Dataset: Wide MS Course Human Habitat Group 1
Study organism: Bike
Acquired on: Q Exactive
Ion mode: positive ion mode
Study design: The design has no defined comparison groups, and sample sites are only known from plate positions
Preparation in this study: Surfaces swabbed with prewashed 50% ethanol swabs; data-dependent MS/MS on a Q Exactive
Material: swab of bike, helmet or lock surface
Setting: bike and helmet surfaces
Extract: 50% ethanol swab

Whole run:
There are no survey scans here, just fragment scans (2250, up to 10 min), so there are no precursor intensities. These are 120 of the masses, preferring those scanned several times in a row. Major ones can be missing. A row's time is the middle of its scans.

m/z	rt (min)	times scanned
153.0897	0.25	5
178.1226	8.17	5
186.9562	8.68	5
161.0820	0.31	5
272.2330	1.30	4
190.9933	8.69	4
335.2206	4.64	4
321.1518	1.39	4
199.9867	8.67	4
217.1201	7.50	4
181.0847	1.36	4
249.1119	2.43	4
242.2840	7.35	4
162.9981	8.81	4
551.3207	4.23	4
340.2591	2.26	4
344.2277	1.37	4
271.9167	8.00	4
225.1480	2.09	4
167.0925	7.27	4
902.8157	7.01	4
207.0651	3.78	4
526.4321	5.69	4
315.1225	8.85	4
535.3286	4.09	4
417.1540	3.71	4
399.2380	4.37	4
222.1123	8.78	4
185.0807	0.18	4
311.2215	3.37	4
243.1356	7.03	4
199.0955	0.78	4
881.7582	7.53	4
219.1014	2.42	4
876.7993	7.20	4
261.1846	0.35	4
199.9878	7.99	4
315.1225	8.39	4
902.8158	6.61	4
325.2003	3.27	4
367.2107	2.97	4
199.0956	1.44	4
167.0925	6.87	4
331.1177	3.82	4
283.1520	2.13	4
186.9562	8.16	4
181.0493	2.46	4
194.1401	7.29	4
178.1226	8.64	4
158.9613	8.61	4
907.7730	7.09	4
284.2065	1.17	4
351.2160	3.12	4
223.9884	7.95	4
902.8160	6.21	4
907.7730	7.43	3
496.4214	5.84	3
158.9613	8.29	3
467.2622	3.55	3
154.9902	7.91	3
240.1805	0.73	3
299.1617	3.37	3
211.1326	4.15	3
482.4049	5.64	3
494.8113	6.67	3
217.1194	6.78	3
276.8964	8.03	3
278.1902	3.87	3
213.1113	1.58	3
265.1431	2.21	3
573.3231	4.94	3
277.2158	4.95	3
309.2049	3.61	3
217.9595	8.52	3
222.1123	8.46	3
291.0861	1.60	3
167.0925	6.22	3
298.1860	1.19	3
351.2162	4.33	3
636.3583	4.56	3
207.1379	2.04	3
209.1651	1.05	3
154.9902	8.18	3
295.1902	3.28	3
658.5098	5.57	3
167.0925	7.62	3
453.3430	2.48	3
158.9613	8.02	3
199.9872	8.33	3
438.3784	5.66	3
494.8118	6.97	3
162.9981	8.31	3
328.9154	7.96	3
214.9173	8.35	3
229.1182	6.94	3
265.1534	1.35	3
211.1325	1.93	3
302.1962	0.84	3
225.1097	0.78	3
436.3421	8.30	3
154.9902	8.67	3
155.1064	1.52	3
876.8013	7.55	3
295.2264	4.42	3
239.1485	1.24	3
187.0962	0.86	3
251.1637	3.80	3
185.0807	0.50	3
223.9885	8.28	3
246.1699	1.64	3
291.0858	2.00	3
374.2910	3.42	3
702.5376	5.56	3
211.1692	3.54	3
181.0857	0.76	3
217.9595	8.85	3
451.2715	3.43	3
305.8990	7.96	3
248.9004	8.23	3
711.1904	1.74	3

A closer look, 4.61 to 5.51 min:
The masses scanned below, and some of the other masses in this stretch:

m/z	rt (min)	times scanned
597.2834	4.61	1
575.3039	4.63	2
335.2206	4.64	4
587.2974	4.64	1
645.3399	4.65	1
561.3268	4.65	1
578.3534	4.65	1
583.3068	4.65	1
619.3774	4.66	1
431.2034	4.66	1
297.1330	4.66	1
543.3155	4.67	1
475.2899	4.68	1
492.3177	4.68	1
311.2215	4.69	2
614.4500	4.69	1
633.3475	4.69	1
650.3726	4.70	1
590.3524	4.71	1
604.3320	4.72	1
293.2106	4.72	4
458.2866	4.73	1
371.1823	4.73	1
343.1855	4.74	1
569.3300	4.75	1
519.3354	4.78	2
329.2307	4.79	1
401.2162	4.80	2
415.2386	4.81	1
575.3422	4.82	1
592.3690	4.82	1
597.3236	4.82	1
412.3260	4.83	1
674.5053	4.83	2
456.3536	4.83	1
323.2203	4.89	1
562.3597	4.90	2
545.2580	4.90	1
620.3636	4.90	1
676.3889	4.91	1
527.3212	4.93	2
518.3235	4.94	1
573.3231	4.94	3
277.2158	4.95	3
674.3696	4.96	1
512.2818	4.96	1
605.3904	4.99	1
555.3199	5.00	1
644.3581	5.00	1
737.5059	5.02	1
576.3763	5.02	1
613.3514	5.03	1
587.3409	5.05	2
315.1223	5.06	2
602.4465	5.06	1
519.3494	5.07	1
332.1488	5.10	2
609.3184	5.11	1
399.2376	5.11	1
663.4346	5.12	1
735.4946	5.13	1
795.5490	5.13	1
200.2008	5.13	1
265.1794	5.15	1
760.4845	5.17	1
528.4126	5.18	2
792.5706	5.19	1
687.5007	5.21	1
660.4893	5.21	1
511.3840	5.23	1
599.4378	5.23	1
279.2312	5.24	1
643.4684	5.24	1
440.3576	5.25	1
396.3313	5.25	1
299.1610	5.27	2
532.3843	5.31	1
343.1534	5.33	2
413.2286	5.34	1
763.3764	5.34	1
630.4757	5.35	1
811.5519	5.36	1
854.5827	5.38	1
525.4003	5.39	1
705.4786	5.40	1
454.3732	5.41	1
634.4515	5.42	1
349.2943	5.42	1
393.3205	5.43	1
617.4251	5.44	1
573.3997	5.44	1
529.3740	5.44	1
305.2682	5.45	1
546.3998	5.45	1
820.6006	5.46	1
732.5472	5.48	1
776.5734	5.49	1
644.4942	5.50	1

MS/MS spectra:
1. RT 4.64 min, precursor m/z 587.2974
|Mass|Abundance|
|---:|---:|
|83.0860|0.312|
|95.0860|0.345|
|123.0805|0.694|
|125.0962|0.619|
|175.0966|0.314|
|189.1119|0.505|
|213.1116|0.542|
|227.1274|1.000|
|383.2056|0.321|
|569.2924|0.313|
By mass alone: 125.0962 C8H13O+, 95.0860 C7H11+, 83.0860 C6H11+. No formula scored well. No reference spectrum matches.

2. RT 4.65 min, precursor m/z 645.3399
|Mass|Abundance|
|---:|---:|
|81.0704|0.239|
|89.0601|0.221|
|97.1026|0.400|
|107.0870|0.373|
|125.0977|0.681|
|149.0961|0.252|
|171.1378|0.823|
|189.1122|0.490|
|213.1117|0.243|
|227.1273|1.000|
By mass alone: 149.0961 C10H13O+, 89.0601 C4H9O2+, 81.0704 C6H9+. Possible markers: 89.0601 (polyethylene glycol unit). No formula scored well. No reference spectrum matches.

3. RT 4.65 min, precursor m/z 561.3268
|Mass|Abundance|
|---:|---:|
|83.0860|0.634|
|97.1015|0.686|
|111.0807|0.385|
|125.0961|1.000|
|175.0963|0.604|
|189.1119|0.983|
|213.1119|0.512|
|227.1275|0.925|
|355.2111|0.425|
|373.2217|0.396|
Ion formula probably C28H49O11+.
Peak formulas, by exact mass: 83.0860 C6H11+; 97.1015 C7H13+; 111.0807 C7H11O+; 125.0961 C8H13O+; 175.0963 C8H15O4+; 189.1119 C9H17O4+; 213.1119 C11H17O4+; 227.1275 C12H19O4+; 355.2111 C19H31O6+; 373.2217 C19H33O7+

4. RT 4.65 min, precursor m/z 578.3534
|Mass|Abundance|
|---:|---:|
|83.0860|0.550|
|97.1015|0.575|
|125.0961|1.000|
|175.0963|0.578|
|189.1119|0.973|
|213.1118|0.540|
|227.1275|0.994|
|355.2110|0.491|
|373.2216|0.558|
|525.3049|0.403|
Ion formula probably C28H52NO11+.
Peak formulas, by exact mass: 83.0860 C6H11+; 97.1015 C7H13+; 125.0961 C8H13O+; 175.0963 C8H15O4+; 189.1119 C9H17O4+; 213.1118 C11H17O4+; 227.1275 C12H19O4+; 355.2110 C19H31O6+; 373.2216 C19H33O7+; 525.3049 C28H45O9+ (loss of 2 H2O + NH3)

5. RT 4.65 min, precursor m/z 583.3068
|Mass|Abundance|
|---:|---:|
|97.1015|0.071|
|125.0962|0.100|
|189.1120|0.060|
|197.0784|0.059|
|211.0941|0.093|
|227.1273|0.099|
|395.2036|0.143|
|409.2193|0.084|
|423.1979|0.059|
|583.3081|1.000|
Ion formula probably C28H48NaO11+. Confidence 0.57.
Peak formulas, by exact mass: 97.1015 C7H13+; 125.0962 C8H13O+; 189.1120 C9H17O4+; 197.0784 C8H14NaO4+; 211.0941 C9H16NaO4+; 227.1273 C12H19O4+; 395.2036 C19H32NaO7+; 409.2193 C20H34NaO7+; 423.1979 C20H32NaO8+; 583.3081 C28H48NaO11+ (precursor)

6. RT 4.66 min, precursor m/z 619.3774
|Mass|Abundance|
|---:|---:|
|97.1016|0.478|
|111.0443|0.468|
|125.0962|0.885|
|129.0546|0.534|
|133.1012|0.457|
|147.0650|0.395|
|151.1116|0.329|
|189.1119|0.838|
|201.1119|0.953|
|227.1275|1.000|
Ion formula probably C30H55N2O11+. This ion alone may not settle the call. Confidence 0.51.
Peak formulas, by exact mass: 97.1016 C7H13+; 111.0443 C6H7O2+; 125.0962 C8H13O+; 129.0546 C6H9O3+; 133.1012 C10H13+; 147.0650 C6H11O4+; 151.1116 C10H15O+; 189.1119 C9H17O4+; 201.1119 C10H17O4+; 227.1275 C12H19O4+

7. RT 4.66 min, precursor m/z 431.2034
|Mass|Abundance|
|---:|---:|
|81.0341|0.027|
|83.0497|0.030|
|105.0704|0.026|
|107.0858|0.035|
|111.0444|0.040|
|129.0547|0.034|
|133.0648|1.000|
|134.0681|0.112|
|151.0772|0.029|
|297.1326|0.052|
No formula scored well. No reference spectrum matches.

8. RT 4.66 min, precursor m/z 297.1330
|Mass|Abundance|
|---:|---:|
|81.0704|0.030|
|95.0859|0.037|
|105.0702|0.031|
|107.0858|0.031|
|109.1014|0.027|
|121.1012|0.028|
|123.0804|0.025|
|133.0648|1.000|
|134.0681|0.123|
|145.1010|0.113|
Ion C15H21O6+, likely [M+H]+ of C15H20O6; structure open. Confidence 0.75.
Peak formulas, by exact mass: 133.0648 C9H9O+; 145.1010 C11H13+

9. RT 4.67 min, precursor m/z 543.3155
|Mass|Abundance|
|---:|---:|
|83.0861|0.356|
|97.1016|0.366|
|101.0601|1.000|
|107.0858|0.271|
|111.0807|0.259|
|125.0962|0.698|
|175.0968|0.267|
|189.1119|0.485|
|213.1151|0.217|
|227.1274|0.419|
Ion formula probably C28H47O10+. Confidence 0.88.
Peak formulas, by exact mass: 83.0861 C6H11+; 97.1016 C7H13+; 101.0601 C5H9O2+; 107.0858 C8H11+; 111.0807 C7H11O+; 125.0962 C8H13O+; 175.0968 C8H15O4+; 189.1119 C9H17O4+; 227.1274 C12H19O4+

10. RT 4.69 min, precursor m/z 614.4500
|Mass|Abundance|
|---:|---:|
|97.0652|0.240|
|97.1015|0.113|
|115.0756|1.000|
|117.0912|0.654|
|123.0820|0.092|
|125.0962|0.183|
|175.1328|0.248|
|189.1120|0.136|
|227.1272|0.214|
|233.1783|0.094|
Ion C30H64NO11+, likely [M+NH4]+ of C30H60O11; structure open. Confidence 0.86.
Peak formulas, by exact mass: 97.0652 C6H9O+; 97.1015 C7H13+; 115.0756 C6H11O2+; 117.0912 C6H13O2+; 125.0962 C8H13O+; 175.1328 C9H19O3+; 189.1120 C9H17O4+; 227.1272 C12H19O4+
Possible structures for C30H60O11 [M+NH4]+ (probability): CC(O)COC(C)COC(C)COC(C)COC(C)COC(C)COC(C)COC(C)COC(C)COCC1CO1 (in silico), p=14%; CC(CO)OCC(C)OCC(C)OCC(C)OCC(C)OCC(C)OCC(C)OCC(C)OCC(C)OCC1CO1 (in silico), p=3%; not listed, p=83%

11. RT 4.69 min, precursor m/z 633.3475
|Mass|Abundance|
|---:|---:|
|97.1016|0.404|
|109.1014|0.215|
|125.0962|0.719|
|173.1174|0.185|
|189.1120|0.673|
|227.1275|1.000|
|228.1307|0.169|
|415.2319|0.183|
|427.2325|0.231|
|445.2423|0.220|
Ion formula probably C31H53O13+. This ion alone may not settle the call. Confidence 0.55.
Peak formulas, by exact mass: 97.1016 C7H13+; 109.1014 C8H13+; 125.0962 C8H13O+; 173.1174 C9H17O3+; 189.1120 C9H17O4+; 227.1275 C12H19O4+; 415.2319 C21H35O8+; 427.2325 C22H35O8+; 445.2423 C22H37O9+

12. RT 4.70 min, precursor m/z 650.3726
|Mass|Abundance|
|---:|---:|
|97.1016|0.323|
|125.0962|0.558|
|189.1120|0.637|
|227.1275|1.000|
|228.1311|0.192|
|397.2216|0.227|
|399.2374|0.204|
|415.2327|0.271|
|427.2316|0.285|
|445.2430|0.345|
Ion formula probably C31H56NO13+.
Peak formulas, by exact mass: 97.1016 C7H13+; 125.0962 C8H13O+; 189.1120 C9H17O4+; 227.1275 C12H19O4+; 397.2216 C21H33O7+; 399.2374 C21H35O7+; 415.2327 C21H35O8+; 427.2316 C22H35O8+; 445.2430 C22H37O9+

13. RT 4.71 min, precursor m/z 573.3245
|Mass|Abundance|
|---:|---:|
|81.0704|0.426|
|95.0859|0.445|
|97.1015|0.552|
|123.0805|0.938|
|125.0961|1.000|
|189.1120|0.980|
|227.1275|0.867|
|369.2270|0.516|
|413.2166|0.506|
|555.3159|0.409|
Precursor loses H2O to 555.3159. Candidate ion formulas, none certain: C29H49O11+, score 0.65; C27H50NaO11+, score 0.18. If C29H49O11+: assigned ions: 555.3159 C29H47O10+, 413.2166 C21H33O8+, 369.2270 C20H33O6+, 227.1275 C12H19O4+, 189.1120 C9H17O4+, 125.0961 C8H13O+, 97.1015 C7H13+, 95.0859 C7H11+, 81.0704 C6H9+. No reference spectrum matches.

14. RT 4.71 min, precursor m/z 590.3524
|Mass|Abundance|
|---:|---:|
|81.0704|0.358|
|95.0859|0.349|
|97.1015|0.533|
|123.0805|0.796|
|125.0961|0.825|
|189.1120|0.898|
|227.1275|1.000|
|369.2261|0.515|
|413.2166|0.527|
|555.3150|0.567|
Ion formula probably C29H52NO11+. Confidence 0.67.
Peak formulas, by exact mass: 81.0704 C6H9+; 95.0859 C7H11+; 97.1015 C7H13+; 125.0961 C8H13O+; 189.1120 C9H17O4+; 227.1275 C12H19O4+; 369.2261 C20H33O6+; 413.2166 C21H33O8+; 555.3150 C29H47O10+ (loss of H2O + NH3)

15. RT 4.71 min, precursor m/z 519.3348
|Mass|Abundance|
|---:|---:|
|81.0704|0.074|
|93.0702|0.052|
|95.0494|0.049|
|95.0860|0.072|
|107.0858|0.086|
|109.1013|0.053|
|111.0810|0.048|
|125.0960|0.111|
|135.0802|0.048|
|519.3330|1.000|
By mass alone: 125.0960 C8H13O+, 111.0810 C7H11O+, 109.1013 C8H13+, 107.0858 C8H11+, 95.0860 C7H11+, 95.0494 C6H7O+, 93.0702 C7H9+, 81.0704 C6H9+. No formula scored well. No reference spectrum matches.

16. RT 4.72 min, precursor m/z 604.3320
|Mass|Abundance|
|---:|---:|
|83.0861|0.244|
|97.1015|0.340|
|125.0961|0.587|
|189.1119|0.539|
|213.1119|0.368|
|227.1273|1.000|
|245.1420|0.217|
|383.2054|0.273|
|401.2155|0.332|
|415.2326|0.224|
By mass alone: 125.0961 C8H13O+, 97.1015 C7H13+, 83.0861 C6H11+. No formula scored well. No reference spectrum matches.

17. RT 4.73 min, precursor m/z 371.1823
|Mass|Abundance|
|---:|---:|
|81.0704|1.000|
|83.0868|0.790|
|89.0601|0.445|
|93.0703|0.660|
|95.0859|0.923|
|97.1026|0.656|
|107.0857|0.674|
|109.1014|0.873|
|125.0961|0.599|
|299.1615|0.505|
Ion formula probably C20H28NaO5+.

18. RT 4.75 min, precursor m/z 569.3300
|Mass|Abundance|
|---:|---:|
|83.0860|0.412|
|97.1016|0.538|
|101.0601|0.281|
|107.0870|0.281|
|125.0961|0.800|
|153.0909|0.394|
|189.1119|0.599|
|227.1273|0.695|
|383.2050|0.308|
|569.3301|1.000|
Ion C28H50NaO10+, likely [M+Na]+ of C28H50O10; structure open. This ion alone may not settle the call. Confidence 0.89.
Peak formulas, by exact mass: 83.0860 C6H11+; 97.1016 C7H13+; 101.0601 C5H9O2+; 125.0961 C8H13O+; 153.0909 C9H13O2+; 189.1119 C9H17O4+; 227.1273 C12H19O4+; 383.2050 C18H32NaO7+; 569.3301 C28H50NaO10+ (precursor)

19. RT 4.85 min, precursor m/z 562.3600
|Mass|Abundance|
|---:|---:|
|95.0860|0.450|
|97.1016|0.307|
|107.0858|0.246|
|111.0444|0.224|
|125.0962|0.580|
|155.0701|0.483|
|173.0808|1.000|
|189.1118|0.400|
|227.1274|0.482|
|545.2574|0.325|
Ion formula probably C28H52NO10+. A better scan would help confirm this. Confidence 0.66.
Peak formulas, by exact mass: 95.0860 C7H11+; 97.1016 C7H13+; 107.0858 C8H11+; 111.0444 C6H7O2+; 125.0962 C8H13O+; 155.0701 C8H11O3+; 173.0808 C8H13O4+; 189.1118 C9H17O4+; 227.1274 C12H19O4+

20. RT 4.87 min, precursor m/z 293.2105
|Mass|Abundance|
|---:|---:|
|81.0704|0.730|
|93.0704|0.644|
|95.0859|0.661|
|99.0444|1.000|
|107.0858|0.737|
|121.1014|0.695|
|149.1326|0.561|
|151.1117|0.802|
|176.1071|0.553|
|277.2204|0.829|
By mass alone: 149.1326 C11H17+, 121.1014 C9H13+, 107.0858 C8H11+, 99.0444 C5H7O2+, 95.0859 C7H11+, 93.0704 C7H9+, 81.0704 C6H9+. No formula scored well. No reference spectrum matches.

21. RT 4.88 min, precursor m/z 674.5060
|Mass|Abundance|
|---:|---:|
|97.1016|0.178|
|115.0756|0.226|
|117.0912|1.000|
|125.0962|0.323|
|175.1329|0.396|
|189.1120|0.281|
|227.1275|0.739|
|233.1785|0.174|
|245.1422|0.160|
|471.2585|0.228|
[M+NH4]+ of C33H68O12; a weak lead is PPG (11), CC(O)COC(C)COC(C)COC(C)COC(C)COC(C)COC(C)COC(C)COC(C)COC(C)COC(C)CO or something close to it. A better scan would help confirm this. Confidence 0.64.
Peak formulas, by exact mass: 97.1016 C7H13+; 115.0756 C6H11O2+; 117.0912 C6H13O2+; 125.0962 C8H13O+; 175.1329 C9H19O3+; 189.1120 C9H17O4+; 227.1275 C12H19O4+; 233.1785 C15H23NO+•; 245.1422 C15H19NO2+•
Possible structures for C33H68O12 [M+NH4]+ (probability): PPG (11), CC(O)COC(C)COC(C)COC(C)COC(C)COC(C)COC(C)COC(C)COC(C)COC(C)COC(C)CO, p=32%; not listed, p=68%

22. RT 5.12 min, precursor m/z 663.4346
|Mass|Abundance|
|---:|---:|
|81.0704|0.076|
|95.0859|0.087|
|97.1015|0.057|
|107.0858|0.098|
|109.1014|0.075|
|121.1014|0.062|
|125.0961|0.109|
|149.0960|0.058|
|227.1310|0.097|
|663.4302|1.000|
By mass alone: 125.0961 C8H13O+, 121.1014 C9H13+, 109.1014 C8H13+, 107.0858 C8H11+, 97.1015 C7H13+, 95.0859 C7H11+, 81.0704 C6H9+. No formula scored well. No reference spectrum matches.

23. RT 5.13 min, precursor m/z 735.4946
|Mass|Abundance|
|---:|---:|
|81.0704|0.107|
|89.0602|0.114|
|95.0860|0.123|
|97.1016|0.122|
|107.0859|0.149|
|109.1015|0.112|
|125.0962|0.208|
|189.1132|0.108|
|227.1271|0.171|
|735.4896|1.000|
By mass alone: 125.0962 C8H13O+, 109.1015 C8H13+, 107.0859 C8H11+, 97.1016 C7H13+, 95.0860 C7H11+, 89.0602 C4H9O2+, 81.0704 C6H9+. Possible markers: 89.0602 (polyethylene glycol unit). No formula scored well. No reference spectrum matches.

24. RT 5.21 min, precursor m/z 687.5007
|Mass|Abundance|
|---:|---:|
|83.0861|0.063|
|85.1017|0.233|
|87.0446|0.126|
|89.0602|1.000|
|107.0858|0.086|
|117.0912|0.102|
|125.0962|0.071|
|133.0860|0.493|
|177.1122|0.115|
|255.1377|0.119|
By mass alone: 133.0860 C6H13O3+, 125.0962 C8H13O+, 117.0912 C6H13O2+, 107.0858 C8H11+, 89.0602 C4H9O2+, 87.0446 C4H7O2+, 85.1017 C6H13+, 83.0861 C6H11+. Possible markers: 133.0860 (polyethylene glycol unit), 89.0602 (polyethylene glycol unit). Candidate ion formulas, none certain: C38H71O10+, score 0.17. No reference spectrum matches.

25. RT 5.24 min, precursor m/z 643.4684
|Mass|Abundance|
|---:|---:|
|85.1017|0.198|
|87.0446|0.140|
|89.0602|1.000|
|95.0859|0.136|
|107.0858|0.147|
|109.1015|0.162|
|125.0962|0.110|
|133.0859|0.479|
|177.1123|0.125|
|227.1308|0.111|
By mass alone: 133.0859 C6H13O3+, 125.0962 C8H13O+, 109.1015 C8H13+, 107.0858 C8H11+, 95.0859 C7H11+, 89.0602 C4H9O2+, 87.0446 C4H7O2+, 85.1017 C6H13+. Possible markers: 133.0859 (polyethylene glycol unit), 89.0602 (polyethylene glycol unit). No formula scored well. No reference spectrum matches.

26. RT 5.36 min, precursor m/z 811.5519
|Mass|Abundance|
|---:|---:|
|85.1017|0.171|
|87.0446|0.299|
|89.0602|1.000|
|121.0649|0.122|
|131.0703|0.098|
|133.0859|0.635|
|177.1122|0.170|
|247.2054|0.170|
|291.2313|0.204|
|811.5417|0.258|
By mass alone: 133.0859 C6H13O3+, 131.0703 C6H11O3+, 121.0649 C8H9O+, 89.0602 C4H9O2+, 87.0446 C4H7O2+, 85.1017 C6H13+. Possible markers: 133.0859 (polyethylene glycol unit), 89.0602 (polyethylene glycol unit). No formula scored well. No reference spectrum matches.

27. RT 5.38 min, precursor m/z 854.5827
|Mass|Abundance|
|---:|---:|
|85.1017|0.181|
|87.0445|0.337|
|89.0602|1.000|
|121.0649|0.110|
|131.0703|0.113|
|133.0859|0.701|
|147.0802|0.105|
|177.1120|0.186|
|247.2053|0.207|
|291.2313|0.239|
[M+NH4]+ of C43H80O15; a weak lead is CCCCCCCCCc1ccc(OCCOCCOCCOCCOCCOCCOCCOCCOCCOCCOCCOCCOCCOCCO)cc1 or something close to it. Confidence 0.52.
Peak formulas, by exact mass: 85.1017 C6H13+; 87.0445 C4H7O2+; 89.0602 C4H9O2+; 121.0649 C8H9O+; 131.0703 C6H11O3+; 133.0859 C6H13O3+; 147.0802 C10H11O+; 177.1120 C8H17O4+; 247.2053 C17H27O+; 291.2313 C19H31O2+
Possible structures for C43H80O15 [M+NH4]+ (probability): CCCCCCCCCc1ccc(OCCOCCOCCOCCOCCOCCOCCOCCOCCOCCOCCOCCOCCOCCO)cc1, p=33%; CCC(C)CCC(CC)c1ccc(OCCOCCOCCOCCOCCOCCOCCOCCOCCOCCOCCOCCOCCOCCO)cc1, p=6%; CCCCCCC(C)(C)c1ccc(OCCOCCOCCOCCOCCOCCOCCOCCOCCOCCOCCOCCOCCOCCO)cc1, p=4%; not listed, p=57%

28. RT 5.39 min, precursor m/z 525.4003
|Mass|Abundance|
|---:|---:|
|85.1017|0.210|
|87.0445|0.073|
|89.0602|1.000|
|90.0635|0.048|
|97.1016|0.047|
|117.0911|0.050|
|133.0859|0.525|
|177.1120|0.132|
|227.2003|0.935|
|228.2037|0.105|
Ion C27H57O9+, likely [M+H]+ of C27H56O9; structure open. Confidence 0.76.
Peak formulas, by exact mass: 85.1017 C6H13+; 87.0445 C4H7O2+; 89.0602 C4H9O2+; 97.1016 C7H13+; 117.0911 C6H13O2+; 133.0859 C6H13O3+; 177.1120 C8H17O4+; 227.2003 C14H27O2+
Possible structures for C27H56O9 [M+H]+ (probability): CCCCCCCCCCCOCCOCCOCCOCCOCCOCCOCCOCCO, p=28%; not listed, p=72%

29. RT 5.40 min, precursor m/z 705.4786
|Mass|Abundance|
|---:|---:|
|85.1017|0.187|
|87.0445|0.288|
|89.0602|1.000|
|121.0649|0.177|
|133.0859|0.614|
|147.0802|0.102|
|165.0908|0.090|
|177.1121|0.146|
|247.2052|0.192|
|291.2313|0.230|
[M+H]+ of C37H68O12; a weak lead is CCCCCCCCCc1ccc(OCCOCCOCCOCCOCCOCCOCCOCCOCCOCCOCCO)cc1 or something close to it. Confidence 0.52.
Peak formulas, by exact mass: 85.1017 C6H13+; 87.0445 C4H7O2+; 89.0602 C4H9O2+; 121.0649 C8H9O+; 133.0859 C6H13O3+; 147.0802 C10H11O+; 165.0908 C10H13O2+; 177.1121 C8H17O4+; 247.2052 C17H27O+; 291.2313 C19H31O2+
Possible structures for C37H68O12 [M+H]+ (probability): CCCCCCCCCc1ccc(OCCOCCOCCOCCOCCOCCOCCOCCOCCOCCOCCO)cc1, p=38%; CCCCCCC(C)(C)c1ccc(OCCOCCOCCOCCOCCOCCOCCOCCOCCOCCOCCO)cc1, p=4%; CCC(C)CCC(CC)c1ccc(OCCOCCOCCOCCOCCOCCOCCOCCOCCOCCOCCO)cc1, p=3%; not listed, p=55%

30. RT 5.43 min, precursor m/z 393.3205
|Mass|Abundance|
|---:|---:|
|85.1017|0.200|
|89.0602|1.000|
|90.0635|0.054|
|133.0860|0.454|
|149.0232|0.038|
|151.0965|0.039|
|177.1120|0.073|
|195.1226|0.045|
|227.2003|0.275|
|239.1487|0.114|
[M+H]+ of C21H44O6; a weak lead is 2-[2-[2-[2-(2-undecoxyethoxy)ethoxy]ethoxy]ethoxy]ethanol, CCCCCCCCCCCOCCOCCOCCOCCOCCO or something close to it. Confidence 0.51. Class: Organooxygen compounds.
Peak formulas, by exact mass: 85.1017 C6H13+; 195.1226 C8H19O5+; 239.1487 C10H23O6+

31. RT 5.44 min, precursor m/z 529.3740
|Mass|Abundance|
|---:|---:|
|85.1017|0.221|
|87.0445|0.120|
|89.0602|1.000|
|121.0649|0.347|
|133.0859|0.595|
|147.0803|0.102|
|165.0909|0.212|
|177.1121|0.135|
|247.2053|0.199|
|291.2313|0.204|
Ion C29H53O8+, likely [M+H]+ of C29H52O8; structure open. Confidence 0.98.
Peak formulas, by exact mass: 85.1017 C6H13+; 87.0445 C4H7O2+; 121.0649 C8H9O+; 147.0803 C10H11O+; 165.0909 C10H13O2+; 247.2053 C17H27O+; 291.2313 C19H31O2+
Possible structures for C29H52O8 [M+H]+ (probability): CCCCCCCCCc1ccc(OCCOCCOCCOCCOCCOCCOCCO)cc1, p=22%; CCCCCCC(C)(C)c1ccc(OCCOCCOCCOCCOCCOCCOCCO)cc1, p=15%; not listed, p=63%

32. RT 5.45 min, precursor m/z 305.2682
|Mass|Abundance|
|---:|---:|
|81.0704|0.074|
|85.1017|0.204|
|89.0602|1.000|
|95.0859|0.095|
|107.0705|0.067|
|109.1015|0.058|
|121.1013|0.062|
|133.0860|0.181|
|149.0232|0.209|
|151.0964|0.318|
[M+H]+ of C17H36O4; a weak lead is 2-[2-(2-undecoxyethoxy)ethoxy]ethanol, CCCCCCCCCCCOCCOCCOCCO or something close to it. Confidence 0.50.
Peak formulas, by exact mass: 81.0704 C6H9+; 85.1017 C6H13+; 95.0859 C7H11+; 107.0705 C4H11O3+; 109.1015 C8H13+; 121.1013 C9H13+; 151.0964 C6H15O4+
Possible structures for C17H36O4 [M+H]+ (probability): 2-[2-(2-undecoxyethoxy)ethoxy]ethanol, CCCCCCCCCCCOCCOCCOCCO, p=36%; not listed, p=64%

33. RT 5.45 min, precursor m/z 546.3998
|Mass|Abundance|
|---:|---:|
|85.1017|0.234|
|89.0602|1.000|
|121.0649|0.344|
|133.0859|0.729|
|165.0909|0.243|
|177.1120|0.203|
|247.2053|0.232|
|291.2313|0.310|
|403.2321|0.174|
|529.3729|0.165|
Appears at about the same time as scan 31, and together they fit one molecule, C29H52O8, as [M+H]+ there and [M+NH4]+ here. [M+NH4]+ of C29H52O8; a weak lead is CCCCCCCCCc1ccc(OCCOCCOCCOCCOCCOCCOCCO)cc1 or something close to it. Confidence 0.52. Class: Benzene and substituted derivatives.
Peak formulas, by exact mass: 85.1017 C6H13+; 121.0649 C8H9O+; 165.0909 C10H13O2+; 247.2053 C17H27O+; 291.2313 C19H31O2+; 403.2321 C20H35O8+; 529.3729 C29H53O8+ (loss of NH3)
Possible structures for C29H52O8 [M+NH4]+ (probability): CCCCCCCCCc1ccc(OCCOCCOCCOCCOCCOCCOCCO)cc1, p=22%; CCCCCCC(C)(C)c1ccc(OCCOCCOCCOCCOCCOCCOCCO)cc1, p=18%; not listed, p=60%

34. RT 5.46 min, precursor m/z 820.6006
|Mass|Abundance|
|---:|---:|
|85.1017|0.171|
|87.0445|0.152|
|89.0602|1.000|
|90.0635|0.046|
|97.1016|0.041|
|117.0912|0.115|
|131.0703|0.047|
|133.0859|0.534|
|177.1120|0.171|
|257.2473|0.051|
Ion C40H86NO15+, likely [M+NH4]+ of C40H82O15; structure open. Confidence 0.85.
Peak formulas, by exact mass: 85.1017 C6H13+; 87.0445 C4H7O2+; 89.0602 C4H9O2+; 97.1016 C7H13+; 117.0912 C6H13O2+; 131.0703 C6H11O3+; 133.0859 C6H13O3+; 177.1120 C8H17O4+; 257.2473 C16H33O2+

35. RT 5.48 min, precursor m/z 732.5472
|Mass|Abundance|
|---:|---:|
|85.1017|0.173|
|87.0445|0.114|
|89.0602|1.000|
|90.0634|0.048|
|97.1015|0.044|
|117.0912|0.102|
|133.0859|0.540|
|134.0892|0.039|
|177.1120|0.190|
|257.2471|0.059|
[M+NH4]+ of C36H74O13; a weak lead is CCCCCCCCCCCCOCCOCCOCCOCCOCCOCCOCCOCCOCCOCCOCCOCCO or something close to it. Confidence 0.55.
Peak formulas, by exact mass: 85.1017 C6H13+; 87.0445 C4H7O2+; 89.0602 C4H9O2+; 97.1015 C7H13+; 117.0912 C6H13O2+; 133.0859 C6H13O3+; 177.1120 C8H17O4+; 257.2471 C16H33O2+

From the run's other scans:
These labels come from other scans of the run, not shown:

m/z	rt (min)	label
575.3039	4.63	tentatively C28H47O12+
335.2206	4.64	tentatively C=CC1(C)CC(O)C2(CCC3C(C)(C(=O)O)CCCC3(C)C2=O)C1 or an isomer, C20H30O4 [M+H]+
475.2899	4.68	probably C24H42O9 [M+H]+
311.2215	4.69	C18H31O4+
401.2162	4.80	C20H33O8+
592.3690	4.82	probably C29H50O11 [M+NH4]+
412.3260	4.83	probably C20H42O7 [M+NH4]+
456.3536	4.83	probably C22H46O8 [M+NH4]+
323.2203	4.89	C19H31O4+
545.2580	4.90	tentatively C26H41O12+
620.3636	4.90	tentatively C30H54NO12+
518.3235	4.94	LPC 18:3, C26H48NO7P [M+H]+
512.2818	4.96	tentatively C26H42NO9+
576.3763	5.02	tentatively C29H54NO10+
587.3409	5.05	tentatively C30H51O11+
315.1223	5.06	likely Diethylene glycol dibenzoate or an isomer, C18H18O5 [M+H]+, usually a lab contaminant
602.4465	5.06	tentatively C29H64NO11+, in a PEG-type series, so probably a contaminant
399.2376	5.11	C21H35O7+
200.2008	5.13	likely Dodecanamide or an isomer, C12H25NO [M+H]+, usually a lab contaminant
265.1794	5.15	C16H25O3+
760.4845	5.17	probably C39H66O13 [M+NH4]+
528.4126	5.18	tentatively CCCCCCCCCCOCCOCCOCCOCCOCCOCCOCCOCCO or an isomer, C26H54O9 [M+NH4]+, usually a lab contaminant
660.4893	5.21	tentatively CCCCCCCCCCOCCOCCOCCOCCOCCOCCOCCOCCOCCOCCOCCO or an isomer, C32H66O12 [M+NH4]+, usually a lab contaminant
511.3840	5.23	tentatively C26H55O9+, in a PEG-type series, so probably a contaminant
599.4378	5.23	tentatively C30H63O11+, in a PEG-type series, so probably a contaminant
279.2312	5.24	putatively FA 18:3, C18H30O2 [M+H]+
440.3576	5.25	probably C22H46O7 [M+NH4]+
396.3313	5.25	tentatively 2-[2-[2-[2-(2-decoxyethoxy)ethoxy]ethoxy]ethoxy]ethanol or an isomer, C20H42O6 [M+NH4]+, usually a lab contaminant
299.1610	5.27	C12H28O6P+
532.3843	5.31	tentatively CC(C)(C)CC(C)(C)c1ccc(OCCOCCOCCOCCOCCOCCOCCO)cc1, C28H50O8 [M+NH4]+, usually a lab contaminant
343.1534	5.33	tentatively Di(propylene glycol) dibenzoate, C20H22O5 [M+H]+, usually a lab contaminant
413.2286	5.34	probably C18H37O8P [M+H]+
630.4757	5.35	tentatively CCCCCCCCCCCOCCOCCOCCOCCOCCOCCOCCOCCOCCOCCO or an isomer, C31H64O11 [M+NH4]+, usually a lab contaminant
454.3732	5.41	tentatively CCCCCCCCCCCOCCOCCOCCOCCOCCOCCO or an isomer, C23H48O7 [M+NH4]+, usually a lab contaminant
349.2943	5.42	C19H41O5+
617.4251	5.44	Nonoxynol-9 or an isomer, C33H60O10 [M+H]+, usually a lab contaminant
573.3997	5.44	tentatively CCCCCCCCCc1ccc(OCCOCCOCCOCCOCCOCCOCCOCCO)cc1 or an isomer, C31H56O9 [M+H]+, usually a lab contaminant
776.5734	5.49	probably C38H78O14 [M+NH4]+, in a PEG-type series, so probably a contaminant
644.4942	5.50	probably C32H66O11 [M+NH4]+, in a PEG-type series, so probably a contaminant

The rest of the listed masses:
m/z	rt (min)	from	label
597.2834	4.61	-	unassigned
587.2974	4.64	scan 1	unassigned
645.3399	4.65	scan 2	unassigned
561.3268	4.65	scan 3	tentatively C28H49O11+
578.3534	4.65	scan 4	tentatively C28H52NO11+
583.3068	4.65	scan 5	tentatively C28H48NaO11+
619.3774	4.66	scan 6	tentatively C30H55N2O11+
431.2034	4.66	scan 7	unassigned
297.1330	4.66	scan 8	probably C15H20O6 [M+H]+
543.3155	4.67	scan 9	tentatively C28H47O10+
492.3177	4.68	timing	probably [M+NH4]+ of the molecule that gives 475.2899 (C24H42O9)
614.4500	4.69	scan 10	probably C30H60O11 [M+NH4]+
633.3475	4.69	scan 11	tentatively C31H53O13+
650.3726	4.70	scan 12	tentatively C31H56NO13+
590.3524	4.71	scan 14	tentatively C29H52NO11+
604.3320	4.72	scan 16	unassigned
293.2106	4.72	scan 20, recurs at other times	unassigned (perhaps background, or a peak's tail)
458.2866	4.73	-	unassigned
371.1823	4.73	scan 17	tentatively C20H28NaO5+
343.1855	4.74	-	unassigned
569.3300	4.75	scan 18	probably C28H50O10 [M+Na]+
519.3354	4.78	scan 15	unassigned
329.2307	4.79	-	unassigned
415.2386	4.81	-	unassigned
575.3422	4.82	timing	probably [M+H]+ of the molecule that gives 592.3690 (C29H50O11)
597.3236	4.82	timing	probably [M+Na]+ of the molecule that gives 592.3690 (C29H50O11)
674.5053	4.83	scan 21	tentatively PPG (11) or an isomer, C33H68O12 [M+NH4]+, usually a lab contaminant
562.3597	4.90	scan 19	tentatively C28H52NO10+
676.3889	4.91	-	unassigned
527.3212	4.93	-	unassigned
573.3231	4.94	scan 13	unassigned
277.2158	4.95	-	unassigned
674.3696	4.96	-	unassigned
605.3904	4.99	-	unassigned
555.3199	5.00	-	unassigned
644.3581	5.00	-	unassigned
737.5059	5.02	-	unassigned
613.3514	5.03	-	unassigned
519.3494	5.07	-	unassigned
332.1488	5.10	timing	probably [M+NH4]+ of the molecule that gives 315.1223 (likely Diethylene glycol dibenzoate or an isomer), usually a lab contaminant
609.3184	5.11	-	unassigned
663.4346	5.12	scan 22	unassigned
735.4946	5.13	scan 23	unassigned
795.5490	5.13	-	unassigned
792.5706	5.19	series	probably a PEG-type polymer or detergent, one of a series with steps of C2H4O
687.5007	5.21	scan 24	unassigned
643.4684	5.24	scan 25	unassigned
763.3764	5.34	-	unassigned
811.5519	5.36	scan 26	unassigned
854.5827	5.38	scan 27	tentatively CCCCCCCCCc1ccc(OCCOCCOCCOCCOCCOCCOCCOCCOCCOCCOCCOCCOCCOCCO)cc1 or an isomer, C43H80O15 [M+NH4]+, usually a lab contaminant
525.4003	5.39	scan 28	probably C27H56O9 [M+H]+
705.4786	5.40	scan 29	tentatively CCCCCCCCCc1ccc(OCCOCCOCCOCCOCCOCCOCCOCCOCCOCCOCCO)cc1 or an isomer, C37H68O12 [M+H]+, usually a lab contaminant
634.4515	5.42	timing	probably [M+NH4]+ of the molecule that gives 617.4251 (Nonoxynol-9 or an isomer), usually a lab contaminant
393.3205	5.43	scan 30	tentatively 2-[2-[2-[2-(2-undecoxyethoxy)ethoxy]ethoxy]ethoxy]ethanol or an isomer, C21H44O6 [M+H]+, usually a lab contaminant
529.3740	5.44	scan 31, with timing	probably [M+H]+ of the molecule that gives 546.3998 (tentatively CCCCCCCCCc1ccc(OCCOCCOCCOCCOCCOCCOCCO)cc1 or an isomer), usually a lab contaminant
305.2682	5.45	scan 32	tentatively 2-[2-(2-undecoxyethoxy)ethoxy]ethanol or an isomer, C17H36O4 [M+H]+, usually a lab contaminant
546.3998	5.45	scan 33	tentatively CCCCCCCCCc1ccc(OCCOCCOCCOCCOCCOCCOCCO)cc1 or an isomer, C29H52O8 [M+NH4]+, usually a lab contaminant
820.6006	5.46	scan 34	probably C40H82O15 [M+NH4]+, in a PEG-type series, so probably a contaminant
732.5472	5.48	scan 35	tentatively CCCCCCCCCCCCOCCOCCOCCOCCOCCOCCOCCOCCOCCOCCOCCOCCO or an isomer, C36H74O13 [M+NH4]+, usually a lab contaminant

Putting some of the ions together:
- At 4.68 min, 2 masses probably come from one molecule, C24H42O9: 475.2899 [M+H]+ and 492.3177 [M+NH4]+.
- At 4.82 min, 3 masses probably come from one molecule, C29H50O11: 592.3690 [M+NH4]+, 575.3422 [M+H]+ and 597.3236 [M+Na]+.
- At 5.06 min, 2 masses probably come from one molecule, likely Diethylene glycol dibenzoate or an isomer (C18H18O5), usually a lab contaminant: 315.1223 [M+H]+ and 332.1488 [M+NH4]+.
- At 5.44 min, 2 masses probably come from one molecule, Nonoxynol-9 or an isomer (C33H60O10), usually a lab contaminant: 617.4251 [M+H]+ and 634.4515 [M+NH4]+.
- At 5.45 min, 2 masses probably come from one molecule, tentatively CCCCCCCCCc1ccc(OCCOCCOCCOCCOCCOCCOCCO)cc1 or an isomer (C29H52O8), usually a lab contaminant: 546.3998 [M+NH4]+ and 529.3740 [M+H]+.